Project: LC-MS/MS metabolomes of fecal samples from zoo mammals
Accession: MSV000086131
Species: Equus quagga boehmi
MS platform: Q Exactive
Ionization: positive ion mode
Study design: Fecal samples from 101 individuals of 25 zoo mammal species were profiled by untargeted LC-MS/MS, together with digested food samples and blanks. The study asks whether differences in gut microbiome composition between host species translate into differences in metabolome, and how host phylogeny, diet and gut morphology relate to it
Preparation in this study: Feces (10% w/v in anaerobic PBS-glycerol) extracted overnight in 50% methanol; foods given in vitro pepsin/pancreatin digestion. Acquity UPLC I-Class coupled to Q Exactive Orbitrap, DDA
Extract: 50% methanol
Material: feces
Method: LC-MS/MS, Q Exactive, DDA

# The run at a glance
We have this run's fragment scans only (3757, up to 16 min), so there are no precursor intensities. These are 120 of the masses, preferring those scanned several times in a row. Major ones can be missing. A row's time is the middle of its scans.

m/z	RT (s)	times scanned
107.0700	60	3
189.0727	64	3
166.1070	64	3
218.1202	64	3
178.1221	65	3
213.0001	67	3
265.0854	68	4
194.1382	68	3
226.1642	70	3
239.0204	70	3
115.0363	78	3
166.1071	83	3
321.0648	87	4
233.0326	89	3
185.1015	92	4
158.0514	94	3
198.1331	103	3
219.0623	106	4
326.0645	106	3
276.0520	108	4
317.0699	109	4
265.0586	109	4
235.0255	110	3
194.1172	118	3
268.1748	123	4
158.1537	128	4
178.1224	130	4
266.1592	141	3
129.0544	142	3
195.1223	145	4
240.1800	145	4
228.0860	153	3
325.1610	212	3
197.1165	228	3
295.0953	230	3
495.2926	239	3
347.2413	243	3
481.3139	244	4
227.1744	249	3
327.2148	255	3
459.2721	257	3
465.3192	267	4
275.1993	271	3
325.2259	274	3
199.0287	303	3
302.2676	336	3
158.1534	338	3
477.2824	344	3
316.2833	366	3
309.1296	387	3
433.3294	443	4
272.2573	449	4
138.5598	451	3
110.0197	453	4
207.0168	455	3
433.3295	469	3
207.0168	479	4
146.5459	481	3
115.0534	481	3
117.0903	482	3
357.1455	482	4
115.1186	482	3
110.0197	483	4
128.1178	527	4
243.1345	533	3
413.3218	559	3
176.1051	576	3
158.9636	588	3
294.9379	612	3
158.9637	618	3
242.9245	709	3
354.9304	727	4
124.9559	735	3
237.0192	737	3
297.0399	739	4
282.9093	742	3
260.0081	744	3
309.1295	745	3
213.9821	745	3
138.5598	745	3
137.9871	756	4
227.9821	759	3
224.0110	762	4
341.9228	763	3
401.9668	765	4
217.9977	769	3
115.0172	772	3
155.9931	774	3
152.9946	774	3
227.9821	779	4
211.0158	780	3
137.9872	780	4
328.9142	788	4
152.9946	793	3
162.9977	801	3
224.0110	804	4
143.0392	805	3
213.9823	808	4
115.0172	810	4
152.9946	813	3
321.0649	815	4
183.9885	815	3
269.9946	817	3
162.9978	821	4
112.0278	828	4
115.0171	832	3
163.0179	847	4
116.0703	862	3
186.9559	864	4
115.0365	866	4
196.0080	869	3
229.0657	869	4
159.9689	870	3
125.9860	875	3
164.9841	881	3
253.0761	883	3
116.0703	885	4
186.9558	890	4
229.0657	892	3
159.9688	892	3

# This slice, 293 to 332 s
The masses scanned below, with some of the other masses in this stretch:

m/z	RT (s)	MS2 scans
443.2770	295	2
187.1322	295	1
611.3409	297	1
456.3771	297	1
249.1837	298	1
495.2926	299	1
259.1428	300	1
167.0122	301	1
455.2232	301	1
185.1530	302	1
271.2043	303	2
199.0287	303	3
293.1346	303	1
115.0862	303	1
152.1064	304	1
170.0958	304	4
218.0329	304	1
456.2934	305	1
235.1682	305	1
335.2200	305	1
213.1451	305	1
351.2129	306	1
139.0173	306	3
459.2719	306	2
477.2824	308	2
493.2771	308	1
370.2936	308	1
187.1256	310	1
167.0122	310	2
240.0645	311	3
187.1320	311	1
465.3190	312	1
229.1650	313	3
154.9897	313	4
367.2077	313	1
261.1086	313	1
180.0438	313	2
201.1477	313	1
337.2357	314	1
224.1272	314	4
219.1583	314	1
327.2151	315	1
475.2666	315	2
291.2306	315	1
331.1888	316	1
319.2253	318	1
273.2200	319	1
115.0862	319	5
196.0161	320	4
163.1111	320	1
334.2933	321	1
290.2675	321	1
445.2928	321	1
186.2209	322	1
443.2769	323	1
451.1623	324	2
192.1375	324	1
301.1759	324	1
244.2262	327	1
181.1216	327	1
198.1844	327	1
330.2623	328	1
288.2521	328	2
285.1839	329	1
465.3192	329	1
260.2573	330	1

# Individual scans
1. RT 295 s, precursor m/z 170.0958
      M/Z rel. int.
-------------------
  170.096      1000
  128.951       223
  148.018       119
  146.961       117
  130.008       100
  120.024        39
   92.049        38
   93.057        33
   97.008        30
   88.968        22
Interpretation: Tentative composition C12H12N+.

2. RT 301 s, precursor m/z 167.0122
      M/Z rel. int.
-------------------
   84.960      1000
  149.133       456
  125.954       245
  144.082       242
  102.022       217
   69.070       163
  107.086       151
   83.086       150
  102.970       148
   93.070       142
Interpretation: Reads as inorganic or metal-containing ion. This scan alone may not settle the call. (p = 0.78)

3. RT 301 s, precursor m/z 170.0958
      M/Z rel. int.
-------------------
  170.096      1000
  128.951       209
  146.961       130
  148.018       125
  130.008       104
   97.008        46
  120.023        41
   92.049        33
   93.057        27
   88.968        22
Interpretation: Tentative composition C12H12N+.

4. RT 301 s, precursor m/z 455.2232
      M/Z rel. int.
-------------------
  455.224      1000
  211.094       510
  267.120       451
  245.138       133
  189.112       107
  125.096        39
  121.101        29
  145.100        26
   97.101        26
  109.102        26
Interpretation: Tentative composition C21H36NaO9+.
Annotated peaks:
97.101 C7H13+
109.102 C8H13+
121.101 C9H13+
125.096 C8H13O+
145.100 C11H13+
189.112 C9H17O4+
211.094 C9H16NaO4+
245.138 C12H21O5+
267.120 C12H20NaO5+
455.224 C21H36NaO9+ precursor

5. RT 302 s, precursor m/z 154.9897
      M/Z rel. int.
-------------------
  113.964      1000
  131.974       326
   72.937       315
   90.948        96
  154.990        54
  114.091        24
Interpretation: Reads as inorganic or metal-containing ion. (p = 0.80)

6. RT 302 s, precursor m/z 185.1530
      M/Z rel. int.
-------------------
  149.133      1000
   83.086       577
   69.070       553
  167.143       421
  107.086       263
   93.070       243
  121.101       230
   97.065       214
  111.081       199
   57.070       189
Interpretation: Likely delta-Undecalactone, CCCCCCC1CCCC(=O)O1 or a close isomer (C11H20O2, [M+H]+). (p = 0.80).
Ranked candidates:
delta-Undecalactone, CCCCCCC1CCCC(=O)O1 as [M+H]+: 0.31
11-hydroxyundecanoic acid, O=C(O)CCCCCCCCCCO as [M+H-H2O]+: 0.06
CCCCCCC1(C)CCC(=O)O1 as [M+H]+: 0.04
none of these: 0.59
Annotated peaks:
57.070 C4H9+
69.070 C5H9+
83.086 C6H11+
93.070 C7H9+
97.065 C6H9O+ (loss of C5H12O)
107.086 C8H11+
111.081 C7H11O+ (loss of C4H10O)
121.101 C9H13+
149.133 C11H17+ (loss of 2 H2O)
167.143 C11H19O+ (loss of H2O)

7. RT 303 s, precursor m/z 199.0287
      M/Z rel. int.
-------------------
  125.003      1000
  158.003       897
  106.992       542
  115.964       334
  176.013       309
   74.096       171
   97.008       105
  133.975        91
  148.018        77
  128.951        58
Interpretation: Reads as inorganic or metal-containing ion. This scan alone may not settle the call. (p = 0.78)

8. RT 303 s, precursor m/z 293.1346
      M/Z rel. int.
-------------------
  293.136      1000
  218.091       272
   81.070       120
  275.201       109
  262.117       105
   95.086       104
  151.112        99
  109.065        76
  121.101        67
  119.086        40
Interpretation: Tentative composition C14H22NaO5+. (p = 0.56).
Annotated peaks:
81.070 C6H9+
95.086 C7H11+
109.065 C7H9O+
119.086 C9H11+
121.101 C9H13+
151.112 C10H15O+
218.091 C11H15NaO3+•
262.117 C13H19NaO4+•
293.136 C14H22NaO5+ precursor

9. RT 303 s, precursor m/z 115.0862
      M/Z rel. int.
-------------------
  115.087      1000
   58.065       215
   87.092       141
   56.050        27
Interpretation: Tentatively 1,3-Dimethyl-2-imidazolidinone, CN1CCN(C)C1=O (C5H10N2O, [M+H]+). (p = 0.68).
Ranked candidates for C5H10N2O [M+H]+:
1,3-Dimethyl-2-imidazolidinone, CN1CCN(C)C1=O: 0.68
1-methylpiperazin-2-one, CN1CCNCC1=O: 0.07
none of these: 0.25
Annotated peaks:
56.050 C3H6N+ (loss of C2H5NO)
58.065 C3H8N+ (loss of C2H3NO)
87.092 C4H11N2+ (loss of CO)
115.087 C5H11N2O+ precursor

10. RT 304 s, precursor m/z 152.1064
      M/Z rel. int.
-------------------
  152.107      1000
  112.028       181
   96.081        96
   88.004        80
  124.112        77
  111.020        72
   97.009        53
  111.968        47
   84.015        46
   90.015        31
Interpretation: Tentative composition C9H14NO+. This spectrum alone may not be enough to confirm it.

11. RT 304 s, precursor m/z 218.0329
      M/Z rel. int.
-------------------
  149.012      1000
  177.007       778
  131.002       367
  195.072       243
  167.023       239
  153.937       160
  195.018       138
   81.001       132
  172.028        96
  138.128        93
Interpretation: Reads as metal adduct ion. (p = 0.84)

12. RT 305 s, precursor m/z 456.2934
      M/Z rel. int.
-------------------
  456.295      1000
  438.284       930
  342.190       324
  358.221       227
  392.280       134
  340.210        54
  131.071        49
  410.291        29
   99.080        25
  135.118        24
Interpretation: Formula C24H41NO7 ([M+H]+), rings plus double bonds: 5. No structure assigned.
Annotated peaks:
131.071 C6H11O3+
342.190 C17H28NO6+
358.221 C18H32NO6+ (loss of C6H10O)
392.280 C23H38NO4+ (loss of CH2O2 + H2O)
438.284 C24H40NO6+ (loss of H2O)
456.295 C24H42NO7+ precursor

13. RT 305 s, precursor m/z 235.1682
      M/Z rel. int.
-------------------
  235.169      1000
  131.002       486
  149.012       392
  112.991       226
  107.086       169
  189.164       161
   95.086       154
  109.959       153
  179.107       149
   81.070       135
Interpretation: Ion C15H23O2+, likely [M+H]+ of C15H22O2; structure open.

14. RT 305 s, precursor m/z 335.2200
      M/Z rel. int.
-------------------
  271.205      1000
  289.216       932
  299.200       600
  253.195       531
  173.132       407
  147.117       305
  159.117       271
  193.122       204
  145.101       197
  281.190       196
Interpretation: Ion C20H31O4+, likely [M+H]+ of C20H30O4; structure open. (p = 0.90).
Ranked candidates for C20H30O4 [M+H]+:
Agathic acid, C=C1CCC2C(C)(C(=O)O)CCCC2(C)C1CCC(C)=CC(=O)O: 0.14
C=CC1(C)CC(O)C2(CCC3C(C)(C(=O)O)CCCC3(C)C2=O)C1: 0.11
CC1(C(=O)O)CCCC2(C)C3CCC4CC3(CCC12)CC4C(=O)O: 0.07
none of these: 0.68
Annotated peaks:
145.101 C11H13+
147.117 C11H15+
159.117 C12H15+
173.132 C13H17+
193.122 C12H17O2+
253.195 C19H25+
271.205 C19H27O+ (loss of CH2O2 + H2O)
281.190 C20H25O+ (loss of 3 H2O)
289.216 C19H29O2+ (loss of CH2O2)
299.200 C20H27O2+ (loss of 2 H2O)

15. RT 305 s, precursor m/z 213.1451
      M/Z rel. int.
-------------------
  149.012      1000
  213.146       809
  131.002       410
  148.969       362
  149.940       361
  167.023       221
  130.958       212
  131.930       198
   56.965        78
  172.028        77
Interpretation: Reads as inorganic or metal-containing ion. This scan alone may not settle the call. (p = 0.76)

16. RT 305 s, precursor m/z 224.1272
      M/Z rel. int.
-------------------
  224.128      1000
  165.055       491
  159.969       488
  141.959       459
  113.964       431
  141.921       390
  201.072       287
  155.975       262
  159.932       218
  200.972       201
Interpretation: Tentative composition C12H18NO3+. This spectrum alone may not be enough to confirm it. Much of the strong signal is not assigned to this ion.

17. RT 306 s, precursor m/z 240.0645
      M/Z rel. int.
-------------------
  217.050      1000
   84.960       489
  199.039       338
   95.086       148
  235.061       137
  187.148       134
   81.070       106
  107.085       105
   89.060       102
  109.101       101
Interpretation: Reads as calcium adduct ion (CaC8H14N3O3+). (p = 0.84)

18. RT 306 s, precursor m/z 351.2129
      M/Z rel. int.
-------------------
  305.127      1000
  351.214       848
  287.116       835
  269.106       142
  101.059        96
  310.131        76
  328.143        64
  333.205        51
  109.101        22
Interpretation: Tentative composition C18H32NaO5+. Much of the strong signal is not assigned to this ion.

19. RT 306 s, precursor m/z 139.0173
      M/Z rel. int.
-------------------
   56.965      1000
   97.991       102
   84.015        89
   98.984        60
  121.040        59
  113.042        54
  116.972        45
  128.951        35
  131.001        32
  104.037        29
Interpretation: Reads as calcium adduct ion (CaC4H7N2O+). (p = 0.92)

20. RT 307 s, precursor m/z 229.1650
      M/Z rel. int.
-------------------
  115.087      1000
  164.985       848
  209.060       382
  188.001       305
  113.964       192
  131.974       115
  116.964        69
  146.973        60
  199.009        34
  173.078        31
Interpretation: The ion is C10H21N4O2+. This scan alone may not settle the call. Much of the strong signal is not assigned to this ion.

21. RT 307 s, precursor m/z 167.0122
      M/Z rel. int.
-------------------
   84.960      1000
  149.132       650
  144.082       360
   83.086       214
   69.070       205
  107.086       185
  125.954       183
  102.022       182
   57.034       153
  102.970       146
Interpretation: Reads as inorganic or metal-containing ion. This scan alone may not settle the call. (p = 0.78)

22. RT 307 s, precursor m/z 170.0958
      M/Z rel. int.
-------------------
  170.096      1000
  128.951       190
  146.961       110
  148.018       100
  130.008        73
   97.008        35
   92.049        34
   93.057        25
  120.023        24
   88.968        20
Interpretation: Tentative composition C12H12N+.

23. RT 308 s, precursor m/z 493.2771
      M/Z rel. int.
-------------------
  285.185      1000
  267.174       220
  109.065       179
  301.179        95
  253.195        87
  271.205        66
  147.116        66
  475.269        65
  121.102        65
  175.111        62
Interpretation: Tentative composition C27H41O8+. (p = 0.81).
Ranked candidates for C27H40O8 [M+H]+:
CCOCOC(=O)C1(OC(=O)OC(C)C)CCC2C3CCC4=CC(=O)CCC4(C)C3C(O)CC21C: 0.17
CCCC(=O)OC1CCC2(C)C=CC(C(C)C(=O)OC)=C(O2)C2C(C)C(O)CC(OC(C)=O)C12C: 0.06
briareolate ester L, CCCC(=O)OC1CCC(C)=CC=C(C(C)C(=O)OC)C(=O)C2C(C)C(O)CC(OC(C)=O)C12C: 0.04
none of these: 0.73
Annotated peaks:
109.065 C7H9O+
121.102 C9H13+
147.116 C11H15+
175.111 C12H15O+
253.195 C19H25+
267.174 C19H23O+
271.205 C19H27O+
285.185 C19H25O2+
301.179 C19H25O3+
475.269 C27H39O7+ (loss of H2O)

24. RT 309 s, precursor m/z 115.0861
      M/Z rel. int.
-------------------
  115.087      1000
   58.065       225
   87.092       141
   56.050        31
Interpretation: Tentatively 1,3-Dimethyl-2-imidazolidinone, CN1CCN(C)C1=O (C5H10N2O, [M+H]+). (p = 0.68).
Ranked candidates for C5H10N2O [M+H]+:
1,3-Dimethyl-2-imidazolidinone, CN1CCN(C)C1=O: 0.68
1-methylpiperazin-2-one, CN1CCNCC1=O: 0.07
none of these: 0.25
Annotated peaks:
56.050 C3H6N+ (loss of C2H5NO)
58.065 C3H8N+ (loss of C2H3NO)
87.092 C4H11N2+ (loss of CO)
115.087 C5H11N2O+ precursor

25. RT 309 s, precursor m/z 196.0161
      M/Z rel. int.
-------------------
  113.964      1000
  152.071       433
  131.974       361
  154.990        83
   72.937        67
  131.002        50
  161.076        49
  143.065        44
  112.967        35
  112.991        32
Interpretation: Reads as iron adduct ion (FeC6H10N3O+). (p = 0.86)

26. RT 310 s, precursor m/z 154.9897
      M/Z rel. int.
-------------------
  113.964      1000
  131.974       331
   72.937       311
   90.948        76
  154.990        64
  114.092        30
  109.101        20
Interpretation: Reads as inorganic or metal-containing ion. (p = 0.80)

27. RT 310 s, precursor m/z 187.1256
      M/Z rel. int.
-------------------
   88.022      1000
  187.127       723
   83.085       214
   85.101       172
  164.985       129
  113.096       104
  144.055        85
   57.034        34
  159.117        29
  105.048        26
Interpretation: Likely 3-cyclohexyl-1,1-dimethylthiourea, CN(C)C(=S)NC1CCCCC1 (C9H18N2S, [M+H]+). (p = 0.72).
Ranked candidates for C9H18N2S [M+H]+:
3-cyclohexyl-1,1-dimethylthiourea, CN(C)C(=S)NC1CCCCC1: 0.72
none of these: 0.28
Annotated peaks:
83.085 C6H11+
85.101 C6H13+
88.022 C3H6NS+ (loss of C6H13N)
187.127 C9H19N2S+ precursor

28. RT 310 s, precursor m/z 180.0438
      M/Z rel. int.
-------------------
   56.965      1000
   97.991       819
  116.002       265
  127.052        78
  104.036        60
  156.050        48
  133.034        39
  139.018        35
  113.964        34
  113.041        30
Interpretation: Reads as calcium adduct ion (CaC6H10N3O+). (p = 0.94)

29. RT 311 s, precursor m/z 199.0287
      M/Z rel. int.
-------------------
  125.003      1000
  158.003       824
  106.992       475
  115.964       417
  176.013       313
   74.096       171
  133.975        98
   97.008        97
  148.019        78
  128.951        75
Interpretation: No annotation.

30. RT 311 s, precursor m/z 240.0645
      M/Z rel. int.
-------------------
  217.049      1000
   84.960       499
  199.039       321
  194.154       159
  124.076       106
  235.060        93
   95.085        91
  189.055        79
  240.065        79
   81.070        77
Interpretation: Reads as calcium adduct ion (CaC8H14N3O3+). (p = 0.84)

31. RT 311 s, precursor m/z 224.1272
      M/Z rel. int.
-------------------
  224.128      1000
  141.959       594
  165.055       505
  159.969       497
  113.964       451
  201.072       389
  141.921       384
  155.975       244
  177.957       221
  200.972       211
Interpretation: Tentative composition C12H18NO3+. Another ion of the same compound would help confirm this. Much of the strong signal is not assigned to this ion.

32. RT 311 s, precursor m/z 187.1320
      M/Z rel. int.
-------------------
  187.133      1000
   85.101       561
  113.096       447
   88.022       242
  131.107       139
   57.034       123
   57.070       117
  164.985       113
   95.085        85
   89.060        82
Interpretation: Tentatively [(2R)-2,3-dihydroxypropyl] heptanoate, CCCCCCC(=O)OCC(O)CO (C10H20O4, [M+H-H2O]+). (p = 0.50).
Ranked candidates for C10H20O4 [M+H-H2O]+:
[(2R)-2,3-dihydroxypropyl] heptanoate, CCCCCCC(=O)OCC(O)CO: 0.50
1,3-dihydroxypropan-2-yl heptanoate, CCCCCCC(=O)OC(CO)CO: 0.05
none of these: 0.45
Annotated peaks:
57.034 C3H5O+
57.070 C4H9+
85.101 C6H13+
89.060 C4H9O2+ (loss of C6H10O)
95.085 C7H11+ (loss of C3H8O3)
113.096 C7H13O+ (loss of C3H6O2)
131.107 C7H15O2+ (loss of C3H4O)
187.133 C10H19O3+ precursor

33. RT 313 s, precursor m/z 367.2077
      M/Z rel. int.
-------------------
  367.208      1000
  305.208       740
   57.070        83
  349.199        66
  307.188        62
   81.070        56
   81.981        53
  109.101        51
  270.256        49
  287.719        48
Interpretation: A weak lead: FA 18:2;O4, C18H32O6, [M+Na]+. (p = 0.65).
Annotated peaks:
57.070 C4H9+
81.070 C6H9+
109.101 C8H13+
305.208 C17H30NaO3+ (loss of CH2O3)
307.188 C16H28NaO4+ (loss of C2H4O2)
349.199 C18H30NaO5+ (loss of H2O)
367.208 C18H32NaO6+ precursor

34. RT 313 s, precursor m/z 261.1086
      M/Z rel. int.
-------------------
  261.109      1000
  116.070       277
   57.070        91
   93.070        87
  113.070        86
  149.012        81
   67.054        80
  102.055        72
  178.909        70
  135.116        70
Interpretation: Low-mass fragments fit 135.116 C10H15+, 116.070 C5H10NO2+, 113.070 C5H9N2O+, 102.055 C4H8NO2+, 93.070 C7H9+, 67.054 C5H7+, 57.070 C4H9+. Formula candidates: C11H13N6O2+, score 0.17.

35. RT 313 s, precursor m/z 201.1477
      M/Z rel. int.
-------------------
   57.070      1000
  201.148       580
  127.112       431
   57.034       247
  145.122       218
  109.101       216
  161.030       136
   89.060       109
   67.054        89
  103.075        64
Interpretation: The ion is C11H21O3+. (p = 1.00).
Annotated peaks:
57.034 C3H5O+
57.070 C4H9+
67.054 C5H7+
103.075 C5H11O2+ (loss of C6H10O)
109.101 C8H13+ (loss of C3H8O3)
127.112 C8H15O+ (loss of C3H6O2)
145.122 C8H17O2+ (loss of C3H4O)
201.148 C11H21O3+ precursor

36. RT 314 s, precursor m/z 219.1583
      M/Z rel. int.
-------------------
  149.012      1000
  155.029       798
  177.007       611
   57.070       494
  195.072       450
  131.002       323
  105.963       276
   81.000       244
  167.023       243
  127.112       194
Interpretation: The ion is C11H23O4+. Another ion of the same compound would help confirm this. Much of the strong signal is not assigned to this ion.

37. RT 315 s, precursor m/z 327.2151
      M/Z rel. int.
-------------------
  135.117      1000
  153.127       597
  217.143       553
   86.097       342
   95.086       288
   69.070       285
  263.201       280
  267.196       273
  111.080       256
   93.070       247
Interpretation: Losses from the precursor: C2H4O2 to 267.196, CH2O2 + H2O to 263.201. Low-mass fragments fit 153.127 C10H17O+, 135.117 C10H15+, 111.080 C7H11O+, 95.086 C7H11+, 93.070 C7H9+, 86.097 C5H12N+, 69.070 C5H9+.

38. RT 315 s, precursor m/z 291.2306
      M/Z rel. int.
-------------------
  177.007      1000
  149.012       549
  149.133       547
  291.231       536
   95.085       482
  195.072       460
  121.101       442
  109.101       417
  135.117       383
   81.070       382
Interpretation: The ion is C19H31O2+. (p = 1.00).
Annotated peaks:
81.070 C6H9+
95.085 C7H11+
109.101 C8H13+
121.101 C9H13+
135.117 C10H15+
149.133 C11H17+
291.231 C19H31O2+ precursor

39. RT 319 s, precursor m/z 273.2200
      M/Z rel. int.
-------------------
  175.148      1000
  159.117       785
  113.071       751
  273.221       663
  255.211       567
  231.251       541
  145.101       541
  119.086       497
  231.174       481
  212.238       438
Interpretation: The ion is C19H29O+. (p = 1.00).
Annotated peaks:
119.086 C9H11+
145.101 C11H13+
159.117 C12H15+
175.148 C13H19+ (loss of C6H10O)
231.174 C16H23O+ (loss of C3H6)
255.211 C19H27+ (loss of H2O)
273.221 C19H29O+ precursor

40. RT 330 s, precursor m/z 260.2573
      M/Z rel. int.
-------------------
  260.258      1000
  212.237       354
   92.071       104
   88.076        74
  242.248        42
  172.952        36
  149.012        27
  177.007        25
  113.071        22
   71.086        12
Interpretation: The ion is C15H34NO2+. (p = 1.00).
Ranked candidates:
N-(2-hydroxyethyl)-N-methyldodecan-1-amine oxide, CCCCCCCCCCCC[N+](C)([O-])CCO as [M+H]+: 0.20
dodecyl-bis(hydroxymethyl)-methylazanium, CCCCCCCCCCCC[N+](C)(CO)CO as [M]+: 0.06
none of these: 0.74
Annotated peaks:
88.076 C4H10NO+
92.071 C3H10NO2+
212.237 C14H30N+ (loss of CH4O2)
242.248 C15H32NO+ (loss of H2O)
260.258 C15H34NO2+ precursor

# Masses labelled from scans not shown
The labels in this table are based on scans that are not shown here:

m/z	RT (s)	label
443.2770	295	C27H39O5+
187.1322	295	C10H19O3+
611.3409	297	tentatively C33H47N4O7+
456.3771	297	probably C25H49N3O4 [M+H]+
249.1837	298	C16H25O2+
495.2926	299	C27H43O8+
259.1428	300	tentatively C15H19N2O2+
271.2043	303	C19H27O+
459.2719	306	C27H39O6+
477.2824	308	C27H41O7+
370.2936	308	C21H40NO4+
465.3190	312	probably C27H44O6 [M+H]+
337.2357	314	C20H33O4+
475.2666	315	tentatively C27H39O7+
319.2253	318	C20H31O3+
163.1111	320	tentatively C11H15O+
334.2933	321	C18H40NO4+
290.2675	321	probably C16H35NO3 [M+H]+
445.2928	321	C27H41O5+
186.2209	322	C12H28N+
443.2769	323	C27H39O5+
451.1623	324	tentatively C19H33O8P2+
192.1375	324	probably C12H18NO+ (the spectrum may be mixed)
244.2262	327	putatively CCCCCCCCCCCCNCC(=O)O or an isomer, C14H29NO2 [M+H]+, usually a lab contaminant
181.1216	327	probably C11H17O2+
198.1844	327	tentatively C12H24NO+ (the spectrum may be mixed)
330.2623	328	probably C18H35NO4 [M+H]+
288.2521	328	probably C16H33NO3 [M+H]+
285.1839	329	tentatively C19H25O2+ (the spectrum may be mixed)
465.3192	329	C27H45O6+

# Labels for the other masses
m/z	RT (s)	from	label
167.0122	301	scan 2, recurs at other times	probably an inorganic or metal-containing ion (perhaps background, or a peak's tail)
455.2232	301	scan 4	tentatively C21H36NaO9+
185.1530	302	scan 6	likely delta-Undecalactone or an isomer, C11H20O2 [M+H]+
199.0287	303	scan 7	probably an inorganic or metal-containing ion
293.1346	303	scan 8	tentatively C14H22NaO5+
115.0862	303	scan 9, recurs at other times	tentatively 1,3-Dimethyl-2-imidazolidinone, C5H10N2O [M+H]+ (perhaps background, or a peak's tail)
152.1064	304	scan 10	tentatively C9H14NO+
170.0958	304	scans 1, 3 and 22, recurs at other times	tentatively C12H12N+ (perhaps background, or a peak's tail)
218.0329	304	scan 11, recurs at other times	probably a metal adduct ion (perhaps background, or a peak's tail)
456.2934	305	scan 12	probably C24H41NO7 [M+H]+
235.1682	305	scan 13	probably C15H22O2 [M+H]+
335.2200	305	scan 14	probably C20H30O4 [M+H]+
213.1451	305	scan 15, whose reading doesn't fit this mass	unknown
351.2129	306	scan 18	tentatively C18H32NaO5+ (the spectrum may be mixed)
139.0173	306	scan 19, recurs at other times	probably a calcium adduct ion (perhaps background, or a peak's tail)
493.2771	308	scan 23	tentatively C27H41O8+
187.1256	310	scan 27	likely 3-cyclohexyl-1,1-dimethylthiourea, C9H18N2S [M+H]+
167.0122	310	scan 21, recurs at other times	probably an inorganic or metal-containing ion (perhaps background, or a peak's tail)
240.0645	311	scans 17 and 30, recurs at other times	probably a calcium adduct ion (perhaps background, or a peak's tail)
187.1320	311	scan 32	tentatively [(2R)-2,3-dihydroxypropyl] heptanoate, C10H20O4 [M+H-H2O]+
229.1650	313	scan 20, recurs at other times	probably C10H21N4O2+ (the spectrum may be mixed) (perhaps background, or a peak's tail)
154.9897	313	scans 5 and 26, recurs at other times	probably an inorganic or metal-containing ion (perhaps background, or a peak's tail)
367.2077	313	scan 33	tentatively FA 18:2;O4, C18H32O6 [M+Na]+
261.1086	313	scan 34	unknown
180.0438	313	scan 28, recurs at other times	probably a calcium adduct ion (perhaps background, or a peak's tail)
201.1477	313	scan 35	C11H21O3+
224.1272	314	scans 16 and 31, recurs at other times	tentatively C12H18NO3+ (the spectrum may be mixed) (perhaps background, or a peak's tail)
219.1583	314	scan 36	probably C11H23O4+ (the spectrum may be mixed)
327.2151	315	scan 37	unknown
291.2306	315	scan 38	C19H31O2+
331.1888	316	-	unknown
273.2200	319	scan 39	C19H29O+
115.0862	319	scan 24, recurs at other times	tentatively 1,3-Dimethyl-2-imidazolidinone, C5H10N2O [M+H]+ (perhaps background, or a peak's tail)
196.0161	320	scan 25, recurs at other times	probably an iron adduct ion (perhaps background, or a peak's tail)
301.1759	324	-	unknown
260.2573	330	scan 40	C15H34NO2+